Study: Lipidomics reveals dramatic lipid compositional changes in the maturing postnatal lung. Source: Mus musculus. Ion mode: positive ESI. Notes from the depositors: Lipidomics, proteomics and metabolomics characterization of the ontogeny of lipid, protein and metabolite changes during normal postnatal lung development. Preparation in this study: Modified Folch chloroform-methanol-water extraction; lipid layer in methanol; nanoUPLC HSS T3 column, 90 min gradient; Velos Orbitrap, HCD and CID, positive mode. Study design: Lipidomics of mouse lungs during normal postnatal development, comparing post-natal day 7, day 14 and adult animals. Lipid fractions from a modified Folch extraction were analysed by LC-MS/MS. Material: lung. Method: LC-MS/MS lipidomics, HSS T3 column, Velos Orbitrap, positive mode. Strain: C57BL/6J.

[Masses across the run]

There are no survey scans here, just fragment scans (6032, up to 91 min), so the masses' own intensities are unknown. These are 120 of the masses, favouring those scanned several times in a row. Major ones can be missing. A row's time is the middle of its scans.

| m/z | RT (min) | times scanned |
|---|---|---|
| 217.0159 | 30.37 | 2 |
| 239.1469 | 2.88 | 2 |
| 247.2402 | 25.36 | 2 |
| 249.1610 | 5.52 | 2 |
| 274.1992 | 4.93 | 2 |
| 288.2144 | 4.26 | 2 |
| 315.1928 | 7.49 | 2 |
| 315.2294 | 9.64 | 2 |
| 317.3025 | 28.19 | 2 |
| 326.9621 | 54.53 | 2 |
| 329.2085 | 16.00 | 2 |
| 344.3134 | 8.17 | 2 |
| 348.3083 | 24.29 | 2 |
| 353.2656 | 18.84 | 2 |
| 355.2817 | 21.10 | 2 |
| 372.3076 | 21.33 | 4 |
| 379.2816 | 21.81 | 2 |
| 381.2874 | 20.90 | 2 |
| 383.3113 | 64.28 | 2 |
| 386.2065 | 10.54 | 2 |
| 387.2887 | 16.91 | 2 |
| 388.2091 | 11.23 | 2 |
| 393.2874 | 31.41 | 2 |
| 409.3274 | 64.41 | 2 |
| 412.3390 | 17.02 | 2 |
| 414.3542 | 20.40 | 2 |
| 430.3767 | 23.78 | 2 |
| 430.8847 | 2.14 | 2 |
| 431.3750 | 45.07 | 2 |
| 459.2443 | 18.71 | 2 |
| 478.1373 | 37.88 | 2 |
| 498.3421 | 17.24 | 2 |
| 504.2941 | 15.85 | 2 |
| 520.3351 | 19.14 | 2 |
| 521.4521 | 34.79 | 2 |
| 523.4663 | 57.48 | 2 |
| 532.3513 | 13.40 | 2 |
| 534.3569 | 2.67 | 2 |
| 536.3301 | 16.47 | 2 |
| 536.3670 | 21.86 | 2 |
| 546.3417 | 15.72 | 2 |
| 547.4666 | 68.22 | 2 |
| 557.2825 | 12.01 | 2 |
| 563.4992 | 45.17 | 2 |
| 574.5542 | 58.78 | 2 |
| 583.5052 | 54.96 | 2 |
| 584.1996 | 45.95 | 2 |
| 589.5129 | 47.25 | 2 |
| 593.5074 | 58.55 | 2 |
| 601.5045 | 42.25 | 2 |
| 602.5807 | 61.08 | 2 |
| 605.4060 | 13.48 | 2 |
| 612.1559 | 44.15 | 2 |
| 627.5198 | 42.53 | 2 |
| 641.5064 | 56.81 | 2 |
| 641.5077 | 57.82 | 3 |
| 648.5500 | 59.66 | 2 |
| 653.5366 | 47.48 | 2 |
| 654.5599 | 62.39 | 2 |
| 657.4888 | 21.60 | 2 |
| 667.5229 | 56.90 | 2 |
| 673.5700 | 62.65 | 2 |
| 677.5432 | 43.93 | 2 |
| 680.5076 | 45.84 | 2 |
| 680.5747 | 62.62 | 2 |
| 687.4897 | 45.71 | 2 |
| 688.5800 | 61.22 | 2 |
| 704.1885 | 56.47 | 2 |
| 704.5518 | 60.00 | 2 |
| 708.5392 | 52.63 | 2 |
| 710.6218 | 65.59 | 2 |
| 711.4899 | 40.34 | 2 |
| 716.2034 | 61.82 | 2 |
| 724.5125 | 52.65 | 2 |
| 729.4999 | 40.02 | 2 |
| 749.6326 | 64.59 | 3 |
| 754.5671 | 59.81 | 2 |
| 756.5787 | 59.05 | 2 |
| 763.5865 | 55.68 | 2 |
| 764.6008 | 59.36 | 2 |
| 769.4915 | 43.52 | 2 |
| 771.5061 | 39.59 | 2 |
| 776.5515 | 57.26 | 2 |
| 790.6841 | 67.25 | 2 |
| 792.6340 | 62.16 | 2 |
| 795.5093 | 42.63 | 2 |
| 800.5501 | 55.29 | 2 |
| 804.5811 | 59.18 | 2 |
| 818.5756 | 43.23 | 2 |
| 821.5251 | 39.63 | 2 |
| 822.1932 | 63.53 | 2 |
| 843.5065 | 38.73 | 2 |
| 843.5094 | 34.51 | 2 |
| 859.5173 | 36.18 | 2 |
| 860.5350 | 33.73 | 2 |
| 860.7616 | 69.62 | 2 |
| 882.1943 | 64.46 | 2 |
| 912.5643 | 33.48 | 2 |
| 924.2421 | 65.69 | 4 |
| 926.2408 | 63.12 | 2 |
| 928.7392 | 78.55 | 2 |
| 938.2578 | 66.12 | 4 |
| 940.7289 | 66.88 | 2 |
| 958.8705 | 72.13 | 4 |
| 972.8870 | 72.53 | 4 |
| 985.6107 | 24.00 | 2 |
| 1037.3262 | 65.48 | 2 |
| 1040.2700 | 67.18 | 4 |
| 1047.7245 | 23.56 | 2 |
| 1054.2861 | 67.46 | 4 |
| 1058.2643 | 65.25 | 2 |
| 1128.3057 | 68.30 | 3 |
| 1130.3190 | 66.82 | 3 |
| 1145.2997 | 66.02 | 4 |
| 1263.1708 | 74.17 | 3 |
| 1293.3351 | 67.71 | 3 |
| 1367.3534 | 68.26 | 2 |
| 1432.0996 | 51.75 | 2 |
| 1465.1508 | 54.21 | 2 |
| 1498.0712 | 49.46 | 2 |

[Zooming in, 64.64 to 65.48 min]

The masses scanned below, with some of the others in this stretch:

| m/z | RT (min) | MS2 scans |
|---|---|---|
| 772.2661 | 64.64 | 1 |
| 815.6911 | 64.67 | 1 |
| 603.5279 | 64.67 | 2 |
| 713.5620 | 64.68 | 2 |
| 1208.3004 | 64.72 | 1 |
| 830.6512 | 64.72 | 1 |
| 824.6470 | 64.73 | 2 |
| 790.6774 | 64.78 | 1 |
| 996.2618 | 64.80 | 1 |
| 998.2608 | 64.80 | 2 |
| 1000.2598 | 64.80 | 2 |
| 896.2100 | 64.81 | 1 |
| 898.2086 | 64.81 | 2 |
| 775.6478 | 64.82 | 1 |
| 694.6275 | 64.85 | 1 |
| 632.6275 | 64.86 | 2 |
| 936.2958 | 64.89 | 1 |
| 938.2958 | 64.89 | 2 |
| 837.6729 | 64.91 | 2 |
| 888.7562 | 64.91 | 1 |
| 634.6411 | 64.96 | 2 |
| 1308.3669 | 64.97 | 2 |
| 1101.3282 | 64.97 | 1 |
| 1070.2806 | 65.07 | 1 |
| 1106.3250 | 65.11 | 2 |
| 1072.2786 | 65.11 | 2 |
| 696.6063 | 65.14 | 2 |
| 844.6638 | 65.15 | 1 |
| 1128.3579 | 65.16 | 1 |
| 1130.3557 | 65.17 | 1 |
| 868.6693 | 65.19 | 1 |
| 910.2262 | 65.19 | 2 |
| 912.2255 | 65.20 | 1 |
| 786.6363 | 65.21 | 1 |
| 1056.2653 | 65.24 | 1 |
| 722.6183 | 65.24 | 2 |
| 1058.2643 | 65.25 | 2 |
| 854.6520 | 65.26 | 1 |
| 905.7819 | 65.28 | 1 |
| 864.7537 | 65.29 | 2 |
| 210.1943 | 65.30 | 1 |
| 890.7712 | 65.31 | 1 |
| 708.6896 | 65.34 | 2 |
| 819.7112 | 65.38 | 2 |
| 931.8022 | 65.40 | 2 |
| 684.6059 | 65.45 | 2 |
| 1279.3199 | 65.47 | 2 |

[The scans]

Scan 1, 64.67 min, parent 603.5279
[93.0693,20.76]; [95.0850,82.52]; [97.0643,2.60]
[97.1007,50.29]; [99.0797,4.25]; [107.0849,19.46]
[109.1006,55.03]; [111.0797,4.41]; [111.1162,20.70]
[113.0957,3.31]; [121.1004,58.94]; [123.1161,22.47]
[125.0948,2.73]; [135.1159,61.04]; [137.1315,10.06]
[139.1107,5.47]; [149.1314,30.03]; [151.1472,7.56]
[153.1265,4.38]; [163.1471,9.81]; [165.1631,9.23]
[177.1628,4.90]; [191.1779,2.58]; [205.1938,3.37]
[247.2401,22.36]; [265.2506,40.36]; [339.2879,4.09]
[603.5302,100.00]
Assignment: Composition C39H71O4+; not identified further. Class: Glycerolipids.
Peak assignments: 603.5302 precursor | 339.2879 C21H39O3+ | 265.2506 C18H33O+ | 247.2401 C18H31+ | 205.1938 C15H25+ | 177.1628 C13H21+ | 165.1631 C12H21+ | 163.1471 C12H19+ | 153.1265 C10H17O+ | 151.1472 C11H19+ | 149.1314 C11H17+ | 139.1107 C9H15O+ | 137.1315 C10H17+ | 135.1159 C10H15+ | 123.1161 C9H15+ | 121.1004 C9H13+ | 113.0957 C7H13O+ | 111.1162 C8H15+ | 111.0797 C7H11O+ | 109.1006 C8H13+ | 107.0849 C8H11+ | 99.0797 C6H11O+ | 97.1007 C7H13+ | 95.0850 C7H11+ | 93.0693 C7H9+

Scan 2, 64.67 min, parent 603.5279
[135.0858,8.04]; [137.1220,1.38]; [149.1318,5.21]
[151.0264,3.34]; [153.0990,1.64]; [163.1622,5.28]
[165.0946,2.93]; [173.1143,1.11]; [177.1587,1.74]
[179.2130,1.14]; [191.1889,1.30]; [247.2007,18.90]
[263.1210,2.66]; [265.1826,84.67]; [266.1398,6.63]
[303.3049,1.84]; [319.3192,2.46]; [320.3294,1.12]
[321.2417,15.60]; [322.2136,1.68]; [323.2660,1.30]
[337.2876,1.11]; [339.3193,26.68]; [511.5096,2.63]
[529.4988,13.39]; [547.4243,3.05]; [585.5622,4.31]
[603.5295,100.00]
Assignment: Composition C39H71O4+; not identified further. This scan alone may not settle the call. Some main peaks are unassigned, so the spectrum may be mixed.

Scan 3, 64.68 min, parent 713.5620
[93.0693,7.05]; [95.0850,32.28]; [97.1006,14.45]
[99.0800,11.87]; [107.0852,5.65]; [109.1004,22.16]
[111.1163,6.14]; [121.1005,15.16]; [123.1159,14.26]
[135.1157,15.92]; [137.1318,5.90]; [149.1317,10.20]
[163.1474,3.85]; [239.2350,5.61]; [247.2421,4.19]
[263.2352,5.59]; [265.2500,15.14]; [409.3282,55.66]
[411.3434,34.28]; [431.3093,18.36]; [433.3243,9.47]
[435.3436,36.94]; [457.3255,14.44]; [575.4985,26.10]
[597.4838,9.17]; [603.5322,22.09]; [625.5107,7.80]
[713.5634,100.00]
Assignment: Ion formula probably C43H78NaO6+.
Peak assignments: 713.5634 precursor | 625.5107 C39H70NaO4+ (loss of C4H8O2) | 603.5322 C39H71O4+ | 457.3255 C27H46NaO4+ | 435.3436 C27H47O4+ | 433.3243 C25H46NaO4+ | 431.3093 C25H44NaO4+ | 411.3434 C25H47O4+ | 409.3282 C25H45O4+ | 265.2500 C18H33O+ | 263.2352 C18H31O+ | 239.2350 C16H31O+ | 163.1474 C12H19+ | 149.1317 C11H17+ | 137.1318 C10H17+ | 135.1157 C10H15+ | 123.1159 C9H15+ | 121.1005 C9H13+ | 111.1163 C8H15+ | 109.1004 C8H13+ | 107.0852 C8H11+ | 99.0800 C6H11O+ | 97.1006 C7H13+ | 95.0850 C7H11+ | 93.0693 C7H9+

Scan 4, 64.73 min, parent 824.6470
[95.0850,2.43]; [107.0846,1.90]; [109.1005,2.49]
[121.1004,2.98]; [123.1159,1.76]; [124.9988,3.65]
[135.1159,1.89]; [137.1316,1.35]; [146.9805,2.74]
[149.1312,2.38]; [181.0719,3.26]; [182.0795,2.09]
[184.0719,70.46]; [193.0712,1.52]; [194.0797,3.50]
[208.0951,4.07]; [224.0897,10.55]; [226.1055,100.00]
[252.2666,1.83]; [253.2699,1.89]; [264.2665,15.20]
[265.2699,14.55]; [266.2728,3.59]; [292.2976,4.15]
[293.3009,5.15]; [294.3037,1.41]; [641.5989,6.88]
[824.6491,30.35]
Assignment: Tentatively the lipid PC O-40:4 (C48H90NO7P, [M+H]+).
Peak assignments: 824.6491 precursor | 641.5989 C47H77+ | 292.2976 C20H38N+ | 264.2665 C18H34N+ | 226.1055 C11H16NO4+ | 224.0897 C11H14NO4+ | 208.0951 C11H14NO3+ | 184.0719 C5H15NO4P+

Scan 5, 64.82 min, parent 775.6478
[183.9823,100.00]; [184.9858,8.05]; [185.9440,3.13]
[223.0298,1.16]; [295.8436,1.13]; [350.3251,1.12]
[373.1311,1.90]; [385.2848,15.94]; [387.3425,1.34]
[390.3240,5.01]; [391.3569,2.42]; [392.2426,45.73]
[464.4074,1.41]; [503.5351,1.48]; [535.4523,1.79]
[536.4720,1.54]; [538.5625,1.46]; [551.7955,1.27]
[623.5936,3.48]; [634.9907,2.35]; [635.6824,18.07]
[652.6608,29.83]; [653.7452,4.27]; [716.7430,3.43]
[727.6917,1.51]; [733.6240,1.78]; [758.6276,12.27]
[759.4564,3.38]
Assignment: Ion formula probably C47H87N2O6+. This ion alone may not settle the call.

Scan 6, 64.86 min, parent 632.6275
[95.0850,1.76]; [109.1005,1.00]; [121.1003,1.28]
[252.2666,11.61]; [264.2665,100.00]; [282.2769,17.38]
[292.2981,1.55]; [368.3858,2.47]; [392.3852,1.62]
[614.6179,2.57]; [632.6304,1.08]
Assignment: Cer 18:1;O2/24:0, C42H83NO3, [M+H-H2O]+; ceramide by its class-specific fragments. Double-bond positions are not determined.
Peak assignments: 632.6304 precursor | 282.2769 C18H36NO+ | 264.2665 C18H34N+ | 252.2666 C17H34N+

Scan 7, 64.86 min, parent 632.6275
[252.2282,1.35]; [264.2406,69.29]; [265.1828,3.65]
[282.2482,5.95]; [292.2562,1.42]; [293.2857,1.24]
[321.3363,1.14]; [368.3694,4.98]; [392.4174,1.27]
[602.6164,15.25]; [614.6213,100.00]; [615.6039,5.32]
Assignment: Tentatively the lipid Cer 42:1;O2 (C42H83NO3, [M+H-H2O]+). This scan alone may not settle the call.
Peak assignments: 615.6039 C42H79O2+ (loss of NH3) | 614.6213 C42H80NO+ (loss of H2O)

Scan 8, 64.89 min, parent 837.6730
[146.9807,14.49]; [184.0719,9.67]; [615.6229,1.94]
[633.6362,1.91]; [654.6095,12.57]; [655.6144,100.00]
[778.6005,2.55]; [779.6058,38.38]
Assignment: Composition C47H95N2NaO6P+; not identified further.
Peak assignments: 654.6095 C42H81NNaO2+ | 146.9807 C2H5NaO4P+

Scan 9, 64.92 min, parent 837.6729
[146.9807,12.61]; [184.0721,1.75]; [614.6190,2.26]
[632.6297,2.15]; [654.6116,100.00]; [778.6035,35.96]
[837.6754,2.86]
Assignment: Probably SM 42:1;O2, C47H95N2O6P, as [M+Na]+.
Peak assignments: 837.6754 precursor | 778.6035 C44H86NNaO6P+ (loss of C3H9N) | 146.9807 C2H5NaO4P+

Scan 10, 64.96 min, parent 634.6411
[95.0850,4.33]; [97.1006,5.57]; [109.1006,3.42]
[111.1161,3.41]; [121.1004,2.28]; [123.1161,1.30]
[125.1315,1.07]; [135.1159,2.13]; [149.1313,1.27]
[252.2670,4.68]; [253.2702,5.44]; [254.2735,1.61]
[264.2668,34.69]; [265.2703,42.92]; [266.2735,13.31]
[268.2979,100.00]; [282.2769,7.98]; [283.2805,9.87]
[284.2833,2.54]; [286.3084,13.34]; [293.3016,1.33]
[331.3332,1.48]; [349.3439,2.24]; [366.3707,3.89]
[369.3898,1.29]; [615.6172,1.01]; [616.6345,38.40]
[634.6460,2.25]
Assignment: Likely formula C42H83NO2 ([M+H]+, ion C42H84NO2+).
Peak assignments: 634.6460 precursor | 616.6345 C42H82NO+ (loss of H2O) | 286.3084 C18H40NO+ | 282.2769 C18H36NO+ | 268.2979 C18H38N+ | 264.2668 C18H34N+ | 252.2670 C17H34N+ | 97.1006 C7H13+ | 95.0850 C7H11+

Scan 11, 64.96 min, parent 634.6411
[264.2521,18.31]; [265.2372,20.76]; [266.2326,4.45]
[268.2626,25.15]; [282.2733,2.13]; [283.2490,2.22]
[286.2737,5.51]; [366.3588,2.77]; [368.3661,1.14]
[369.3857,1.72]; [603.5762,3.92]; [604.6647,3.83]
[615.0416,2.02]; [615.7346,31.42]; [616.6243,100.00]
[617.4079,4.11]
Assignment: Composition C42H84NO2+; not identified further. This scan alone may not settle the call.

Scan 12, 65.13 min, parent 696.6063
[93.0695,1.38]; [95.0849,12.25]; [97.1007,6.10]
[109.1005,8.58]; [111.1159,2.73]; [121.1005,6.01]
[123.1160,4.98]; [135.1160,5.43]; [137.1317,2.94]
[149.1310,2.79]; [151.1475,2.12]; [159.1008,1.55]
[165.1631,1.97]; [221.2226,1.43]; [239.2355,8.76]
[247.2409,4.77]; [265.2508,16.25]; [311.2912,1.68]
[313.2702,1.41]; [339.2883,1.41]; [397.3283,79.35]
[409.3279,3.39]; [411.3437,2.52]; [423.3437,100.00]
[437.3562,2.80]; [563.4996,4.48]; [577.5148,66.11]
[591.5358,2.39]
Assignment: Lipid: TG 39:1 (C42H78O6, [M+NH4]+).
Peak assignments: 577.5148 C37H69O4+ | 563.4996 C36H67O4+ | 423.3437 C26H47O4+ | 397.3283 C24H45O4+ | 265.2508 C18H33O+ | 247.2409 C18H31+ | 239.2355 C16H31O+ | 135.1160 C10H15+ | 123.1160 C9H15+ | 121.1005 C9H13+ | 109.1005 C8H13+ | 97.1007 C7H13+ | 95.0849 C7H11+

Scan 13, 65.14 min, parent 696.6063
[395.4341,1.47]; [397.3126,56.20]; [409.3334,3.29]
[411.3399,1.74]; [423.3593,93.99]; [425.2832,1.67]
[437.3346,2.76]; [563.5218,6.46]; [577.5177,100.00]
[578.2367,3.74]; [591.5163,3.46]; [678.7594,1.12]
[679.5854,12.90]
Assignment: Composition C42H82NO6+; not identified further. This scan alone may not settle the call.

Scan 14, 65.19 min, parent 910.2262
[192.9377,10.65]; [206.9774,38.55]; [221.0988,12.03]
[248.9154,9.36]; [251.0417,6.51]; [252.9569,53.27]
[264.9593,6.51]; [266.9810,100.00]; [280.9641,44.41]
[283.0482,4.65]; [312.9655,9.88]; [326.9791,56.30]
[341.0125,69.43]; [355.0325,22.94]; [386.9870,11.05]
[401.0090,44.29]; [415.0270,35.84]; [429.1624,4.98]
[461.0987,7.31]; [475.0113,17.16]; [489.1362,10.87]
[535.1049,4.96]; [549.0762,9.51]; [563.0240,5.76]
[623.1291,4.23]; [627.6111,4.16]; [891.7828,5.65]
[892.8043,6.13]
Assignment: Likely siloxane background ion. This scan alone may not settle the call.

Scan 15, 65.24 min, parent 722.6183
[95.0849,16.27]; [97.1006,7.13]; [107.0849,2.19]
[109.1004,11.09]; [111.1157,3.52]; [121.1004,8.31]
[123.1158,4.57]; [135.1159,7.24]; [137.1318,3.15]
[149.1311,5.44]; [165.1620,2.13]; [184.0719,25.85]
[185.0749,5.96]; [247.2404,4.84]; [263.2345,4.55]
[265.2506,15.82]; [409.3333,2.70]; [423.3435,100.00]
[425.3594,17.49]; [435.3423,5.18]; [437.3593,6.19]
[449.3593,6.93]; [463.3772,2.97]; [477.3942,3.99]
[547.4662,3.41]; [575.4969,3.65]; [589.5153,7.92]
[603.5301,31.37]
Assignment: Fragments with one fitting formula: 149.1311 C11H17+, 135.1159 C10H15+, 121.1004 C9H13+, 109.1004 C8H13+, 97.1006 C7H13+, 95.0849 C7H11+. Formula: undetermined. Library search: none.

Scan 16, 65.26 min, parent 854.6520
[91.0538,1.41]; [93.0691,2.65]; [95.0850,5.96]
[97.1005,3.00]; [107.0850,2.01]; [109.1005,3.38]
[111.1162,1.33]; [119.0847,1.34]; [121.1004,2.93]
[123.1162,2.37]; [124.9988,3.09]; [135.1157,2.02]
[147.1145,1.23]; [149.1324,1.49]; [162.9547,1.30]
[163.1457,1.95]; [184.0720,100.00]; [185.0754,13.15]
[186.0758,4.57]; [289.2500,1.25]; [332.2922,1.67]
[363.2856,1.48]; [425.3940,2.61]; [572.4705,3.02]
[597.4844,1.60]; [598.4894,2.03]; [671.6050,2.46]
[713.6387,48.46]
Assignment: Precursor ion composition C49H93NO8P+; no structure assigned.
Peak assignments: 713.6387 C47H85O4+ | 184.0720 C5H15NO4P+ | 95.0850 C7H11+

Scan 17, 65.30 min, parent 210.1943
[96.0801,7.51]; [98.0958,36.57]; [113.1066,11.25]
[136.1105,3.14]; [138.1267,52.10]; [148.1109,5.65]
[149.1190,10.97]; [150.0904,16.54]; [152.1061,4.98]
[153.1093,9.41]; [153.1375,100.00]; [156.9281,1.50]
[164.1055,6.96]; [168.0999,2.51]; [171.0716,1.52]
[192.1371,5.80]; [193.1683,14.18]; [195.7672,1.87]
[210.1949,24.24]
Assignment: Likely formula C12H23N3 ([M+H]+, ion C12H24N3+).
Peak assignments: 210.1949 precursor | 193.1683 C12H21N2+ (loss of NH3) | 153.1375 C9H17N2+ (loss of C3H7N) | 149.1190 C10H15N+• | 138.1267 C9H16N+ (loss of C3H8N2) | 113.1066 C6H13N2+ (loss of C6H11N) | 98.0958 C6H12N+ | 96.0801 C6H10N+

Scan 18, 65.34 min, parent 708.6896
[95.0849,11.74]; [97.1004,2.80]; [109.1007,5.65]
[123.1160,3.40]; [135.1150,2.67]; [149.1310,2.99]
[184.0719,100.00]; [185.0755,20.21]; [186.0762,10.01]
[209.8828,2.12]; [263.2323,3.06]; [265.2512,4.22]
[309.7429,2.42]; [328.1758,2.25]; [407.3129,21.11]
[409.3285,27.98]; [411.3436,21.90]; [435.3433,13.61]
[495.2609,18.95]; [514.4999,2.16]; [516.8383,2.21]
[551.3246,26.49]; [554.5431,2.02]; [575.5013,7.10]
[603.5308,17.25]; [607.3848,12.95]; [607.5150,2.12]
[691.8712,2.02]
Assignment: Fragments with one fitting formula: 109.1007 C8H13+, 95.0849 C7H11+. Formula: undetermined. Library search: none.

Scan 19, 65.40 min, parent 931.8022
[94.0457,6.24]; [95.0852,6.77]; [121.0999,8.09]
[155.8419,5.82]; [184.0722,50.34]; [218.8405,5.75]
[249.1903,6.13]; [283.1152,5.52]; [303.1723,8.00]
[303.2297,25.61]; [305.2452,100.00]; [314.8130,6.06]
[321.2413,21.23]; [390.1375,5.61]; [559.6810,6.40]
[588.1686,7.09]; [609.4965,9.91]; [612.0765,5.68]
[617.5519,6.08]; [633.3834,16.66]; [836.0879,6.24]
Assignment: Fragments with one fitting formula: 121.0999 C9H13+, 95.0852 C7H11+. Formula: undetermined. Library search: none.

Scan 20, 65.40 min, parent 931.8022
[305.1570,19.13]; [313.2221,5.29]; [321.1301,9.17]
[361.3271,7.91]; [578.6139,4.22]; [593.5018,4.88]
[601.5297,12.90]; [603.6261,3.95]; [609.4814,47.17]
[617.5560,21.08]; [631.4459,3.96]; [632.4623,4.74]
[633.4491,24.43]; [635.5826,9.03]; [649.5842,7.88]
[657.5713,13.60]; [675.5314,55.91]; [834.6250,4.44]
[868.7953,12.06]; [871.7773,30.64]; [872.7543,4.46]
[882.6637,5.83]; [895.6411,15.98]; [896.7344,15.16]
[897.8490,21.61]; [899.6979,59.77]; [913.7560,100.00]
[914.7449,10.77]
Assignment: Ion formula probably C62H107O5+. Some main peaks are unassigned, so the spectrum may be mixed.

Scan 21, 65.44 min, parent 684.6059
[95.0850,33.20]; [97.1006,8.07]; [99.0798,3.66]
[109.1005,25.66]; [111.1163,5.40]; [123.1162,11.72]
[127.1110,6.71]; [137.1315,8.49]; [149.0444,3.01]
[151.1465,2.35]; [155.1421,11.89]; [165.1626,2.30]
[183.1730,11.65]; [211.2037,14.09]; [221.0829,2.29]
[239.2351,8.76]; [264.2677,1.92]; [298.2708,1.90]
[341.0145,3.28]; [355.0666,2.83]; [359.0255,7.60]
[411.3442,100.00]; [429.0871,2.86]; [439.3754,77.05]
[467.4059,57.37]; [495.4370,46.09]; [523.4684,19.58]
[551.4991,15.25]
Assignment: [M+NH4]+ of TG 38:0, C41H78O6 (rule-based lipid annotation).
Peak assignments: 551.4991 C35H67O4+ | 523.4684 C33H63O4+ | 495.4370 C31H59O4+ | 467.4059 C29H55O4+ | 439.3754 C27H51O4+ | 411.3442 C25H47O4+ | 239.2351 C16H31O+ | 211.2037 C14H27O+ | 183.1730 C12H23O+ | 155.1421 C10H19O+ | 137.1315 C10H17+ | 127.1110 C8H15O+ | 123.1162 C9H15+ | 111.1163 C8H15+ | 109.1005 C8H13+ | 97.1006 C7H13+ | 95.0850 C7H11+

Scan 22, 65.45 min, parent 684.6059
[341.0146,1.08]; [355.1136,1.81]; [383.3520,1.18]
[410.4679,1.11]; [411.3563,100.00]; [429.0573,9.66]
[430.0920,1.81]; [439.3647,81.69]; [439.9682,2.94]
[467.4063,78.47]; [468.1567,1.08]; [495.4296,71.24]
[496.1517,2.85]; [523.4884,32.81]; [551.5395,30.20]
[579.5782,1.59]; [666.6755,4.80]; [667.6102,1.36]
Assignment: Composition C41H82NO6+; not identified further.

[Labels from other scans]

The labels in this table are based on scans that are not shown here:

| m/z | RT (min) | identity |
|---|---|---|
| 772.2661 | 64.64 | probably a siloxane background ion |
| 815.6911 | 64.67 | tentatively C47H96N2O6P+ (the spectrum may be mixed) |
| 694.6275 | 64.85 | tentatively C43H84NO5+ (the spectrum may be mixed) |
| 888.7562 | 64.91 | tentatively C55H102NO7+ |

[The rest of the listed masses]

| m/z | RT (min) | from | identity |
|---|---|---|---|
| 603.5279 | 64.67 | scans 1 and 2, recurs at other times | C39H71O4+ (perhaps background, or a peak's tail) |
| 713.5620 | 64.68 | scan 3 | tentatively C43H78NaO6+ |
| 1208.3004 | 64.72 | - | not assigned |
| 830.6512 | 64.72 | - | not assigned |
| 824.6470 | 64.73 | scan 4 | tentatively PC O-40:4, C48H90NO7P [M+H]+ |
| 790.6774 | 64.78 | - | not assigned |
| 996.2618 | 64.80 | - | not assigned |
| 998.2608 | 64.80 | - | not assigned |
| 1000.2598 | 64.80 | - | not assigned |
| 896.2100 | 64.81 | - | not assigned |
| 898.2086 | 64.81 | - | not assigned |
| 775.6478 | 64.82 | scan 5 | tentatively C47H87N2O6+ |
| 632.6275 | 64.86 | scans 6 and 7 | Cer 18:1;O2/24:0, C42H83NO3 [M+H-H2O]+ |
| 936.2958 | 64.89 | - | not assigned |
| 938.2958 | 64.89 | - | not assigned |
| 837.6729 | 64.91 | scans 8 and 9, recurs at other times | likely SM 42:1;O2, C47H95N2O6P [M+Na]+ (perhaps background, or a peak's tail) |
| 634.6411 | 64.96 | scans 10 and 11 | probably C42H83NO2 [M+H]+ |
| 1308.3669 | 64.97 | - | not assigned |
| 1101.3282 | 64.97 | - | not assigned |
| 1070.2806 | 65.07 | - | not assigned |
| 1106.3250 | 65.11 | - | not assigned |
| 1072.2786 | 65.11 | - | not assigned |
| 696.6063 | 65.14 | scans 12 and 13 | TG 39:1, C42H78O6 [M+NH4]+ |
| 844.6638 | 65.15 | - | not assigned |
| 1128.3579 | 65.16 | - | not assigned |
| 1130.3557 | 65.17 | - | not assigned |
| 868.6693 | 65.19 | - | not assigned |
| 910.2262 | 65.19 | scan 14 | probably a siloxane background ion |
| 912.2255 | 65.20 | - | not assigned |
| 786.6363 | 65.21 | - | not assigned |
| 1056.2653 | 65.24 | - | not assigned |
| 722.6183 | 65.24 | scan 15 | not assigned |
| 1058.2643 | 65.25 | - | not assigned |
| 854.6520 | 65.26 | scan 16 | C49H93NO8P+ |
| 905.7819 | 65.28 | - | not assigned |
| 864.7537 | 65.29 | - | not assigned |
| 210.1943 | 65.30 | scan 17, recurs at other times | probably C12H23N3 [M+H]+ (perhaps background, or a peak's tail) |
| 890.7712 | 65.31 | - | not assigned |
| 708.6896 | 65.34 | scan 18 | not assigned |
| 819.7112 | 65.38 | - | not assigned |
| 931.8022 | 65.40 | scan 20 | tentatively C62H107O5+ (the spectrum may be mixed) |
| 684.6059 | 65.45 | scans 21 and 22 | TG 38:0, C41H78O6 [M+NH4]+ |
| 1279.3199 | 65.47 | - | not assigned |